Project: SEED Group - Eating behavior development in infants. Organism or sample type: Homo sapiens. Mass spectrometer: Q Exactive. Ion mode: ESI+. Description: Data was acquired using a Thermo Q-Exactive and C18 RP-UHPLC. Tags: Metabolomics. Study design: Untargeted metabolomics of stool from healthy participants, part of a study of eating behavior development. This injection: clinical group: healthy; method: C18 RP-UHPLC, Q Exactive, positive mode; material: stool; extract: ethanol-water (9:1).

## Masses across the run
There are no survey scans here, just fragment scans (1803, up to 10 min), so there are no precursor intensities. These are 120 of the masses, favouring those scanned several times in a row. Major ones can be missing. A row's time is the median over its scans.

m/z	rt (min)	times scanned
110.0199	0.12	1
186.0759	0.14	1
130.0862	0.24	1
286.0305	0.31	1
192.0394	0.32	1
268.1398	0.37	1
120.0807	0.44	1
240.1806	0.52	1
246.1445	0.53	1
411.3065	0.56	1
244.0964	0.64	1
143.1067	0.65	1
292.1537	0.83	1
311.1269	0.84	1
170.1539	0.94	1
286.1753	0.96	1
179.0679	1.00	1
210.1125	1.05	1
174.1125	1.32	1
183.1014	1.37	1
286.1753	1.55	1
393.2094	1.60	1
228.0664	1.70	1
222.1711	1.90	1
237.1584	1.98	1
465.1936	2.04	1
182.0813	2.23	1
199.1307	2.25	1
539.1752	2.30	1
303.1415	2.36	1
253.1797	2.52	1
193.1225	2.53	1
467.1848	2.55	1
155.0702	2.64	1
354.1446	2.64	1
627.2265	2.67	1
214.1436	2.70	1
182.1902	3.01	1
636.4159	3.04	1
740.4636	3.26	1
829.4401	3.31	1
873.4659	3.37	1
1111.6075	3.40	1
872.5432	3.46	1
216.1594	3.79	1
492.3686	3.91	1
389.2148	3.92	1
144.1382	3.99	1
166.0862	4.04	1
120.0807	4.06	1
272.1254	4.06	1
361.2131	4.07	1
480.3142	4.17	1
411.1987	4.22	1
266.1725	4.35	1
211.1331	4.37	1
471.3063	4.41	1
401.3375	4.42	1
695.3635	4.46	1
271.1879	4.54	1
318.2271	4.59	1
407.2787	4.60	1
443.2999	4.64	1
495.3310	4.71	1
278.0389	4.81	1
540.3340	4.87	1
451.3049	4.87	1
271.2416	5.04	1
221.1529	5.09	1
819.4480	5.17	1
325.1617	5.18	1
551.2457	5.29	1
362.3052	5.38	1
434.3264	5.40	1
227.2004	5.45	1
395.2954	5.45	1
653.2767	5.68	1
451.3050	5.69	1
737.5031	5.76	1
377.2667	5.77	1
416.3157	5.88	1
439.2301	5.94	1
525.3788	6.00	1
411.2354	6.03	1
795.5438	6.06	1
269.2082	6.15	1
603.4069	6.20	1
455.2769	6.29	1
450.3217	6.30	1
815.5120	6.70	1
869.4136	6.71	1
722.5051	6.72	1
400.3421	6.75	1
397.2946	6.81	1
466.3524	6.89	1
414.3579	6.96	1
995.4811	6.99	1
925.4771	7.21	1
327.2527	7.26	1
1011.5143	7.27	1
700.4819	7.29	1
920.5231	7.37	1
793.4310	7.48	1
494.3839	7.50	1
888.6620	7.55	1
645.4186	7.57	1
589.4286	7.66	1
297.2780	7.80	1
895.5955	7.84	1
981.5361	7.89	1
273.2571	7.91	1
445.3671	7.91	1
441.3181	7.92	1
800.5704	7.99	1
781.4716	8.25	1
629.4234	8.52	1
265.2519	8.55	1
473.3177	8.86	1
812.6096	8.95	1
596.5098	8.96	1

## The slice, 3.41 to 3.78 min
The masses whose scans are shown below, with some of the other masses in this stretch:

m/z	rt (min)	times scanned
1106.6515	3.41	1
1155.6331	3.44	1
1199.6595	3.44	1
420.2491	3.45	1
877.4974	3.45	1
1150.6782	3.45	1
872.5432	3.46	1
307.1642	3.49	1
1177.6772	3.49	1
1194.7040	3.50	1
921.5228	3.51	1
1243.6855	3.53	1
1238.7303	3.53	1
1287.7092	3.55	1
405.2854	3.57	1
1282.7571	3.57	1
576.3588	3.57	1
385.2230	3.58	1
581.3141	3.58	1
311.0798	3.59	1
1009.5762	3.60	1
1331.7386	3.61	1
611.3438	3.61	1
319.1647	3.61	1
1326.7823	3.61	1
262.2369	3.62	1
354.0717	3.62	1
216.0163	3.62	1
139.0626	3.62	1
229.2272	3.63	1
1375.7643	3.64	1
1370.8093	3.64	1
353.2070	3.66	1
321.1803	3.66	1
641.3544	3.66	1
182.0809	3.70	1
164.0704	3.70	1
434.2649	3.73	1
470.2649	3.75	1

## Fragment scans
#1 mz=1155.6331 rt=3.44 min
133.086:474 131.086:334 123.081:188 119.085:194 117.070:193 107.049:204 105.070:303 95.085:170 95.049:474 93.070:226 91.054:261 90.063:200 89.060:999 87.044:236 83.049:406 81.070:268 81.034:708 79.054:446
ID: By mass alone: 131.086 C10H11+, 123.081 C8H11O+, 119.085 C9H11+, 117.070 C9H9+, 105.070 C8H9+, 95.085 C7H11+, 93.070 C7H9+, 91.054 C7H7+, 89.060 C4H9O2+, 87.044 C4H7O2+, 83.049 C5H7O+, 81.070 C6H9+, 81.034 C5H5O+, 79.054 C6H7+. No confident formula. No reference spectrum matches.

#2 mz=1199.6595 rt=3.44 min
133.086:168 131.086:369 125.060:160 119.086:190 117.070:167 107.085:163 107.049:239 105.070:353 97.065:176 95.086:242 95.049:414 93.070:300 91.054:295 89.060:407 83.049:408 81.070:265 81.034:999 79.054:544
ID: C52H104NaO28+; most likely C26H52O14 as [2M+Na]+. No structure assigned. Another ion of the same compound would help confirm this.
Peaks: m/z 79.054 C6H7+; m/z 81.034 C5H5O+; m/z 81.070 C6H9+; m/z 83.049 C5H7O+; m/z 89.060 C4H9O2+; m/z 91.054 C7H7+; m/z 93.070 C7H9+; m/z 95.049 C6H7O+; m/z 95.086 C7H11+; m/z 97.065 C6H9O+; m/z 105.070 C8H9+; m/z 107.049 C7H7O+; m/z 107.085 C8H11+; m/z 117.070 C9H9+; m/z 119.086 C9H11+; m/z 125.060 C7H9O2+; m/z 131.086 C10H11+; m/z 133.086 C6H13O3+

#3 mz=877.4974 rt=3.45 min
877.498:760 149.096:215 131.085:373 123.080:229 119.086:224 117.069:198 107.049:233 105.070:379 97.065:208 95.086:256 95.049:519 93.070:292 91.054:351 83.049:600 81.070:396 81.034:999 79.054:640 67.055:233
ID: C40H77O20+; most likely C20H38O10 as [2M+H]+. No structure assigned. Another ion of the same compound would help confirm this.
Peaks: m/z 67.055 C5H7+; m/z 79.054 C6H7+; m/z 81.034 C5H5O+; m/z 81.070 C6H9+; m/z 83.049 C5H7O+; m/z 91.054 C7H7+; m/z 93.070 C7H9+; m/z 95.049 C6H7O+; m/z 95.086 C7H11+; m/z 97.065 C6H9O+; m/z 105.070 C8H9+; m/z 107.049 C7H7O+; m/z 117.069 C9H9+; m/z 119.086 C9H11+; m/z 123.080 C8H11O+; m/z 131.085 C10H11+; m/z 149.096 C10H13O+; m/z 877.498 C40H77O20+ precursor

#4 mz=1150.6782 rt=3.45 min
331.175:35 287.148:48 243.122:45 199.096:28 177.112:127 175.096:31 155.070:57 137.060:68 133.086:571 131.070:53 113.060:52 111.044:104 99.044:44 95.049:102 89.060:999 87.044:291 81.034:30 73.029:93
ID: By mass alone: 89.060 C4H9O2+, 87.044 C4H7O2+, 73.029 C3H5O2+. No confident formula. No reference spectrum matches.

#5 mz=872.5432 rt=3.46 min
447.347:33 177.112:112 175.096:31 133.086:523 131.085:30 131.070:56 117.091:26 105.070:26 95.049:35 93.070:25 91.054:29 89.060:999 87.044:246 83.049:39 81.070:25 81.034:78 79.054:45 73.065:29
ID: [M+NH4]+ of C38H78O20, probably OCCOCCOCCOCCOCCOCCOCCOCCOCCOCCOCCOCCOCCOCCOCCOCCOCCOCCOCCO. Class: Organooxygen compounds.
Peaks: m/z 79.054 C6H7+; m/z 81.034 C5H5O+; m/z 87.044 C4H7O2+; m/z 89.060 C4H9O2+ from *CCOCCO; m/z 131.070 C6H11O3+; m/z 133.086 C6H13O3+ from *CCOCCOCCO; m/z 177.112 C8H17O4+ from *CCOCCOCCOCCO
Possible structures for C38H78O20 [M+NH4]+ (probability): OCCOCCOCCOCCOCCOCCOCCOCCOCCOCCOCCOCCOCCOCCOCCOCCOCCOCCOCCO 0.71; something else 0.29

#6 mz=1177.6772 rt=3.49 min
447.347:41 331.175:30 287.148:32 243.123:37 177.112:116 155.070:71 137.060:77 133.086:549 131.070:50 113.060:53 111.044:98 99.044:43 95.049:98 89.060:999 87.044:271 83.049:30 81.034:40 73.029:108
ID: Appears at about the same time as scan 2, and the two masses fit one molecule, C26H52O14, as [2M+Na]+ there and [2M+H]+ here. That would make the ion C52H105O28+.
Peaks: m/z 73.029 C3H5O2+; m/z 81.034 C5H5O+; m/z 87.044 C4H7O2+; m/z 89.060 C4H9O2+; m/z 95.049 C6H7O+; m/z 99.044 C5H7O2+; m/z 111.044 C6H7O2+; m/z 113.060 C6H9O2+; m/z 131.070 C6H11O3+; m/z 133.086 C6H13O3+; m/z 137.060 C8H9O2+; m/z 155.070 C8H11O3+; m/z 177.112 C8H17O4+; m/z 447.347 C28H47O4+

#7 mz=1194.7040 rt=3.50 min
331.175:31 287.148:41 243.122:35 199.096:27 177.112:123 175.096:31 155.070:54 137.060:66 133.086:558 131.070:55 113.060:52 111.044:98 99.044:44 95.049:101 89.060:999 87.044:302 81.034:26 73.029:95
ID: Comes out with scan 2, and together they fit one molecule, C26H52O14, as [2M+Na]+ there and [2M+NH4]+ here. That would make the ion C52H108NO28+.
Peaks: m/z 73.029 C3H5O2+; m/z 87.044 C4H7O2+; m/z 89.060 C4H9O2+; m/z 95.049 C6H7O+; m/z 99.044 C5H7O2+; m/z 111.044 C6H7O2+; m/z 113.060 C6H9O2+; m/z 131.070 C6H11O3+; m/z 133.086 C6H13O3+; m/z 137.060 C8H9O2+; m/z 155.070 C8H11O3+; m/z 177.112 C8H17O4+; m/z 287.148 C14H23O6+

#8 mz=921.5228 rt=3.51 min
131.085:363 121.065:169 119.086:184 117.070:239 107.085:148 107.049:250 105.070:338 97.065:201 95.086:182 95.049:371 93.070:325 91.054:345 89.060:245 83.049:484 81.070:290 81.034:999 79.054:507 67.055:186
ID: Tentatively OCCOCCOCCOCCOCCOCCOCCOCCOCCOCCOCCOCCOCCOCCOCCOCCOCCOCCOCCOCCO (C40H82O21, [M+Na]+). A better scan would help confirm this.
Peaks: m/z 67.055 C5H7+; m/z 79.054 C6H7+; m/z 81.034 C5H5O+; m/z 81.070 C6H9+; m/z 83.049 C5H7O+; m/z 89.060 C4H9O2+; m/z 91.054 C7H7+; m/z 93.070 C7H9+; m/z 95.049 C6H7O+; m/z 95.086 C7H11+; m/z 97.065 C6H9O+; m/z 105.070 C8H9+; m/z 107.049 C7H7O+; m/z 107.085 C8H11+; m/z 117.070 C9H9+; m/z 119.086 C9H11+; m/z 121.065 C8H9O+; m/z 131.085 C10H11+
Possible structures for C40H82O21 [M+Na]+ (probability): OCCOCCOCCOCCOCCOCCOCCOCCOCCOCCOCCOCCOCCOCCOCCOCCOCCOCCOCCOCCO 0.60; something else 0.40

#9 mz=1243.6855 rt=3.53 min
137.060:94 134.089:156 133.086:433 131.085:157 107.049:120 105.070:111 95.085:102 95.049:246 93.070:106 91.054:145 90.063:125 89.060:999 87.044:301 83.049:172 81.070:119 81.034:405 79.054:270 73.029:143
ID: By mass alone: 131.085 C10H11+, 105.070 C8H9+, 95.085 C7H11+, 93.070 C7H9+, 91.054 C7H7+, 89.060 C4H9O2+, 87.044 C4H7O2+, 81.070 C6H9+, 79.054 C6H7+, 73.029 C3H5O2+. No confident formula. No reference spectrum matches.

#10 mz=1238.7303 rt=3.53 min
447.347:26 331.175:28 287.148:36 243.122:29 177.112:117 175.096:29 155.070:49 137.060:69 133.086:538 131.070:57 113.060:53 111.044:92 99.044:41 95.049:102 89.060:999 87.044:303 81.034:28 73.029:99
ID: By mass alone: 89.060 C4H9O2+, 87.044 C4H7O2+, 73.029 C3H5O2+. No confident formula. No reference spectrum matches.

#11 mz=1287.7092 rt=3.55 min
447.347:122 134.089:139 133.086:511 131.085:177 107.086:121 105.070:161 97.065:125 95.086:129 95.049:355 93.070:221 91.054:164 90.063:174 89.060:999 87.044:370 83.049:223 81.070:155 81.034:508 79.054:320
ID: C56H112NaO30+; most likely C28H56O15 as [2M+Na]+. No structure assigned. Another ion of the same compound would help confirm this.
Peaks: m/z 79.054 C6H7+; m/z 81.034 C5H5O+; m/z 81.070 C6H9+; m/z 83.049 C5H7O+; m/z 87.044 C4H7O2+; m/z 89.060 C4H9O2+; m/z 91.054 C7H7+; m/z 93.070 C7H9+; m/z 95.049 C6H7O+; m/z 95.086 C7H11+; m/z 97.065 C6H9O+; m/z 105.070 C8H9+; m/z 107.086 C8H11+; m/z 131.085 C10H11+; m/z 133.086 C6H13O3+

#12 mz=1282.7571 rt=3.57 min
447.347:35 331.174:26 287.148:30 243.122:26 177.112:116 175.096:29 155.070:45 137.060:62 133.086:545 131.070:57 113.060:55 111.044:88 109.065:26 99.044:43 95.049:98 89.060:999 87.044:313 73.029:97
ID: Appears at about the same time as scan 11, and the two masses fit one molecule, C28H56O15, as [2M+Na]+ there and [2M+NH4]+ here. The ion is then C56H116NO30+.
Peaks: m/z 73.029 C3H5O2+; m/z 87.044 C4H7O2+; m/z 89.060 C4H9O2+; m/z 95.049 C6H7O+; m/z 99.044 C5H7O2+; m/z 111.044 C6H7O2+; m/z 113.060 C6H9O2+; m/z 131.070 C6H11O3+; m/z 133.086 C6H13O3+; m/z 137.060 C8H9O2+; m/z 155.070 C8H11O3+; m/z 177.112 C8H17O4+

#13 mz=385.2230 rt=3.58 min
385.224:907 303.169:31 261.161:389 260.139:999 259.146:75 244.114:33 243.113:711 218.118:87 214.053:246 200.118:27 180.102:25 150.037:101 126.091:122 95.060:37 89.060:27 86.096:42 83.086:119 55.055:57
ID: Best ion formula, uncertain: C21H29N4O3+.
Peaks: m/z 55.055 C4H7+; m/z 83.086 C6H11+; m/z 86.096 C5H12N+; m/z 126.091 C7H12NO+; m/z 218.118 C13H16NO2+; m/z 243.113 C14H15N2O2+; m/z 260.139 C14H18N3O2+; m/z 261.161 C15H21N2O2+; m/z 385.224 C21H29N4O3+ precursor
Possible structures for C21H28N4O3 [M+H]+ (probability): NC(=O)c1cccc2c1C(=O)N(C1CCN(C3CCC(C(N)=O)CC3)CC1)C2 0.22; COc1ccc(-c2cn3c(n2)COC(CNC2CCN(C(C)=O)CC2)C3)cc1 0.04; something else 0.74

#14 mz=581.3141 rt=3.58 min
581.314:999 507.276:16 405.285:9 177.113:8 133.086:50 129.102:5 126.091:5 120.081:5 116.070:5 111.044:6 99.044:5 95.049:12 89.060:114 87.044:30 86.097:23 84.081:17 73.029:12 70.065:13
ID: By mass alone: 89.060 C4H9O2+, 87.044 C4H7O2+, 86.097 C5H12N+, 84.081 C5H10N+, 73.029 C3H5O2+, 70.065 C4H8N+. No confident formula. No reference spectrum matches.

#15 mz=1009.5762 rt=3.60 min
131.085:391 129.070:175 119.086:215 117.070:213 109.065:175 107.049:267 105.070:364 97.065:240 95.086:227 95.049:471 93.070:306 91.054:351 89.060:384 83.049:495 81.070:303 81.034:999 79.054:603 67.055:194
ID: Tentatively OCCOCCOCCOCCOCCOCCOCCOCCOCCOCCOCCOCCOCCOCCOCCOCCOCCOCCOCCOCCOCCOCCO (C44H90O23, [M+Na]+). Another ion of the same compound would help confirm this.
Peaks: m/z 67.055 C5H7+; m/z 79.054 C6H7+; m/z 81.034 C5H5O+; m/z 81.070 C6H9+; m/z 83.049 C5H7O+; m/z 89.060 C4H9O2+; m/z 91.054 C7H7+; m/z 93.070 C7H9+; m/z 95.049 C6H7O+; m/z 95.086 C7H11+; m/z 97.065 C6H9O+; m/z 105.070 C8H9+; m/z 107.049 C7H7O+; m/z 109.065 C7H9O+; m/z 117.070 C9H9+; m/z 119.086 C9H11+; m/z 129.070 C10H9+; m/z 131.085 C10H11+

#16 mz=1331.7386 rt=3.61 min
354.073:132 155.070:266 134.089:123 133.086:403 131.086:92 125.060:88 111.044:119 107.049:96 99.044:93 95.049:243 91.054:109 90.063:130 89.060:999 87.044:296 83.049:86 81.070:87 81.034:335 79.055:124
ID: By mass alone: 131.086 C10H11+, 125.060 C7H9O2+, 107.049 C7H7O+, 91.054 C7H7+, 89.060 C4H9O2+, 87.044 C4H7O2+, 81.070 C6H9+, 79.055 C6H7+. No confident formula. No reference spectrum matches.

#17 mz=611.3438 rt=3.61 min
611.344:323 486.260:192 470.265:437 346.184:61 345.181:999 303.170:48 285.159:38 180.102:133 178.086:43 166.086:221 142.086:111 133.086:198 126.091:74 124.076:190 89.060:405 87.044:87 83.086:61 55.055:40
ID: C33H47N4O7+; most likely C33H46N4O7 as [M+H]+. No structure assigned. Class: Tetrapyrroles and derivatives.
Peaks: m/z 55.055 C4H7+; m/z 83.086 C6H11+; m/z 87.044 C4H7O2+; m/z 124.076 C7H10NO+; m/z 126.091 C7H12NO+; m/z 142.086 C7H12NO2+; m/z 166.086 C9H12NO2+; m/z 178.086 C10H12NO2+; m/z 180.102 C10H14NO2+; m/z 303.170 C17H23N2O3+; m/z 345.181 C19H25N2O4+; m/z 470.265 C26H36N3O5+; m/z 486.260 C26H36N3O6+; m/z 611.344 C33H47N4O7+ precursor
Possible structures for C33H46N4O7 [M+H]+ (probability): CCC1C(C=C2NC(Cc3[nH]c(CC4NC(=O)C(C(C)O)=C4C)c(C)c3CCC(=O)O)=C(CCC(=O)O)C2C)NC(=O)C1C 0.09; CCC1C(CC2=NC(Cc3[nH]c(CC4NC(=O)C(CCO)=C4C)c(C)c3CCC(=O)O)C(CCC(=O)O)=C2C)NC(=O)C1C (in silico) 0.07; CCC1=C(C)C(Cc2[nH]c(Cc3[nH]c(CC4NC(=O)C(C)C4CCO)c(C)c3CCC(=O)O)c(CCC(=O)O)c2C)NC1=O (in silico) 0.04; something else 0.80

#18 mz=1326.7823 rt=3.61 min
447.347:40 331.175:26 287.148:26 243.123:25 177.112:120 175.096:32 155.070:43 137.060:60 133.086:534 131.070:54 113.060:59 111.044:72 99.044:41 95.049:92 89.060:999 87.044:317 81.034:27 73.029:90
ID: By mass alone: 89.060 C4H9O2+, 87.044 C4H7O2+, 73.029 C3H5O2+. No confident formula. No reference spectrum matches.

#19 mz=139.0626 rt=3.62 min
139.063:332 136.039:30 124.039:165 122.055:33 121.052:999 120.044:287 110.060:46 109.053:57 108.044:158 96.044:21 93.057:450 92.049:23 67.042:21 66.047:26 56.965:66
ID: Precursor loses H2O to 121.052, CH2O2 to 93.057. No confident formula. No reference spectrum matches.

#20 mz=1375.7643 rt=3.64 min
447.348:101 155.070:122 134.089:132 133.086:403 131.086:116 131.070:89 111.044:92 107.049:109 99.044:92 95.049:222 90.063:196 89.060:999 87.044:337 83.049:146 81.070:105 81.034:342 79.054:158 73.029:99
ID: By mass alone: 131.086 C10H11+, 107.049 C7H7O+, 89.060 C4H9O2+, 87.044 C4H7O2+, 83.049 C5H7O+, 81.070 C6H9+, 79.054 C6H7+, 73.029 C3H5O2+. No confident formula. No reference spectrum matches.

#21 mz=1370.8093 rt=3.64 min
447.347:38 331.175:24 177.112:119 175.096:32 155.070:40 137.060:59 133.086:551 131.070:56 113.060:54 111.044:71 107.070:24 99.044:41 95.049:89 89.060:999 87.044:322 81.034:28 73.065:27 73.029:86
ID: By mass alone: 89.060 C4H9O2+, 87.044 C4H7O2+, 73.029 C3H5O2+. No confident formula. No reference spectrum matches.

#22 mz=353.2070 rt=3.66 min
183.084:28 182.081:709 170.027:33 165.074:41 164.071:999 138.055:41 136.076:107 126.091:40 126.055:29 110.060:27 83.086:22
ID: Best ion formula, uncertain: C18H29N2O5+.
Peaks: m/z 136.076 C8H10NO+; m/z 138.055 C7H8NO2+; m/z 164.071 C9H10NO2+; m/z 182.081 C9H12NO3+

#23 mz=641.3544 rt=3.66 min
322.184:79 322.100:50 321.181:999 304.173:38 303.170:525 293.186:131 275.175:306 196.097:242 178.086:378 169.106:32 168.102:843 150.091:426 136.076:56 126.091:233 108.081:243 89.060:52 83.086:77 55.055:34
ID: Best ion formula, uncertain: C34H49N4O8+. Another ion of the same compound would help confirm this.
Peaks: m/z 83.086 C6H11+; m/z 108.081 C7H10N+; m/z 126.091 C7H12NO+; m/z 136.076 C8H10NO+; m/z 150.091 C9H12NO+; m/z 168.102 C9H14NO2+; m/z 178.086 C10H12NO2+; m/z 196.097 C10H14NO3+; m/z 275.175 C16H23N2O2+; m/z 293.186 C16H25N2O3+; m/z 303.170 C17H23N2O3+; m/z 321.181 C17H25N2O4+

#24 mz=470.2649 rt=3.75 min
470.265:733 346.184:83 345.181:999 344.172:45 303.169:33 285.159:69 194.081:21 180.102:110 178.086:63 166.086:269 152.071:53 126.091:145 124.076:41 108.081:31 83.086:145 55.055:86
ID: By mass alone: 83.086 C6H11+, 55.055 C4H7+. Candidate ion formulas, none certain: C26H36N3O5+ 0.23. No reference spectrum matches.

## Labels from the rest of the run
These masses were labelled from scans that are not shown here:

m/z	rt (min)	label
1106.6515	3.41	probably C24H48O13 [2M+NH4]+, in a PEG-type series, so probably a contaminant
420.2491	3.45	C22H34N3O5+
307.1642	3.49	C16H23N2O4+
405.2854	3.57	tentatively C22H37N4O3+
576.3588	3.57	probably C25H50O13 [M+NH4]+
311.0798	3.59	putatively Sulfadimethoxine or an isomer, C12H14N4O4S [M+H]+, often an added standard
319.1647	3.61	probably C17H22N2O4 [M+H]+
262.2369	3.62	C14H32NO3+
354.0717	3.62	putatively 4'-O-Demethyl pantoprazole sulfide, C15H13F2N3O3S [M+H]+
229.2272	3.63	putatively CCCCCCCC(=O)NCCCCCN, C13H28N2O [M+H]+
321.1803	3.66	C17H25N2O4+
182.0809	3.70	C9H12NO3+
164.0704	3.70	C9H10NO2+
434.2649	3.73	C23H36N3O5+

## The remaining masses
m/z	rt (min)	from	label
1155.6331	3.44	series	likely an ethoxylated polymer, one of a series with steps of C2H4O
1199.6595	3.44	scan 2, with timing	probably [2M+Na]+ of the molecule that gives 1177.6772 (C26H52O14)
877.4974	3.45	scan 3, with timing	probably C20H38O10 [2M+H]+, though it may just be [M+Na]+ of the molecule that gives 872.5432 (C38H78O20), usually a lab contaminant
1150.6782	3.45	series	likely an ethoxylated polymer, one of a series with steps of C2H4O
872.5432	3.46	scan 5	likely OCCOCCOCCOCCOCCOCCOCCOCCOCCOCCOCCOCCOCCOCCOCCOCCOCCOCCOCCO, C38H78O20 [M+NH4]+, usually a lab contaminant
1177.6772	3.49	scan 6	probably C26H52O14 [2M+H]+
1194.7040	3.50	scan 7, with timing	probably [2M+NH4]+ of the molecule that gives 1177.6772 (C26H52O14)
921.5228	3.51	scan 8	tentatively OCCOCCOCCOCCOCCOCCOCCOCCOCCOCCOCCOCCOCCOCCOCCOCCOCCOCCOCCOCCO, C40H82O21 [M+Na]+, usually a lab contaminant
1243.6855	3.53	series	likely an ethoxylated polymer, one of a series with steps of C2H4O
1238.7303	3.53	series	likely an ethoxylated polymer, one of a series with steps of C2H4O
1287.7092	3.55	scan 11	probably C28H56O15 [2M+Na]+, in a PEG-type series, so probably a contaminant
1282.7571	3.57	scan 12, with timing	probably [2M+NH4]+ of the molecule that gives 1287.7092 (C28H56O15), in a PEG-type series, so probably a contaminant
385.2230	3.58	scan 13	tentatively C21H29N4O3+
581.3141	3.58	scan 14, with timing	probably [M+Na]+ of the molecule that gives 576.3588 (C25H50O13)
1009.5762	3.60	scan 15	tentatively OCCOCCOCCOCCOCCOCCOCCOCCOCCOCCOCCOCCOCCOCCOCCOCCOCCOCCOCCOCCOCCOCCO, C44H90O23 [M+Na]+, usually a lab contaminant
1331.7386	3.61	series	likely an ethoxylated polymer, one of a series with steps of C2H4O
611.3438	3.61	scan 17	probably C33H46N4O7 [M+H]+
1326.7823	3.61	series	likely an ethoxylated polymer, one of a series with steps of C2H4O
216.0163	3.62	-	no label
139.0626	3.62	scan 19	no label
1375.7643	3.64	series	likely an ethoxylated polymer, one of a series with steps of C2H4O
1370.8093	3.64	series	likely an ethoxylated polymer, one of a series with steps of C2H4O
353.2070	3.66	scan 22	tentatively C18H29N2O5+
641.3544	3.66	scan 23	tentatively C34H49N4O8+
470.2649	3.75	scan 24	no label

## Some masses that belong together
- At 3.49 min, 3 masses probably come from one molecule, C26H52O14: 1177.6772 [2M+H]+, 1199.6595 [2M+Na]+ and 1194.7040 [2M+NH4]+.
- At 3.55 min, 2 masses probably come from one molecule, C28H56O15, in a PEG-type series, so probably a contaminant: 1287.7092 [2M+Na]+ and 1282.7571 [2M+NH4]+.
- At 3.57 min, 2 masses probably come from one molecule, C25H50O13: 576.3588 [M+NH4]+ and 581.3141 [M+Na]+.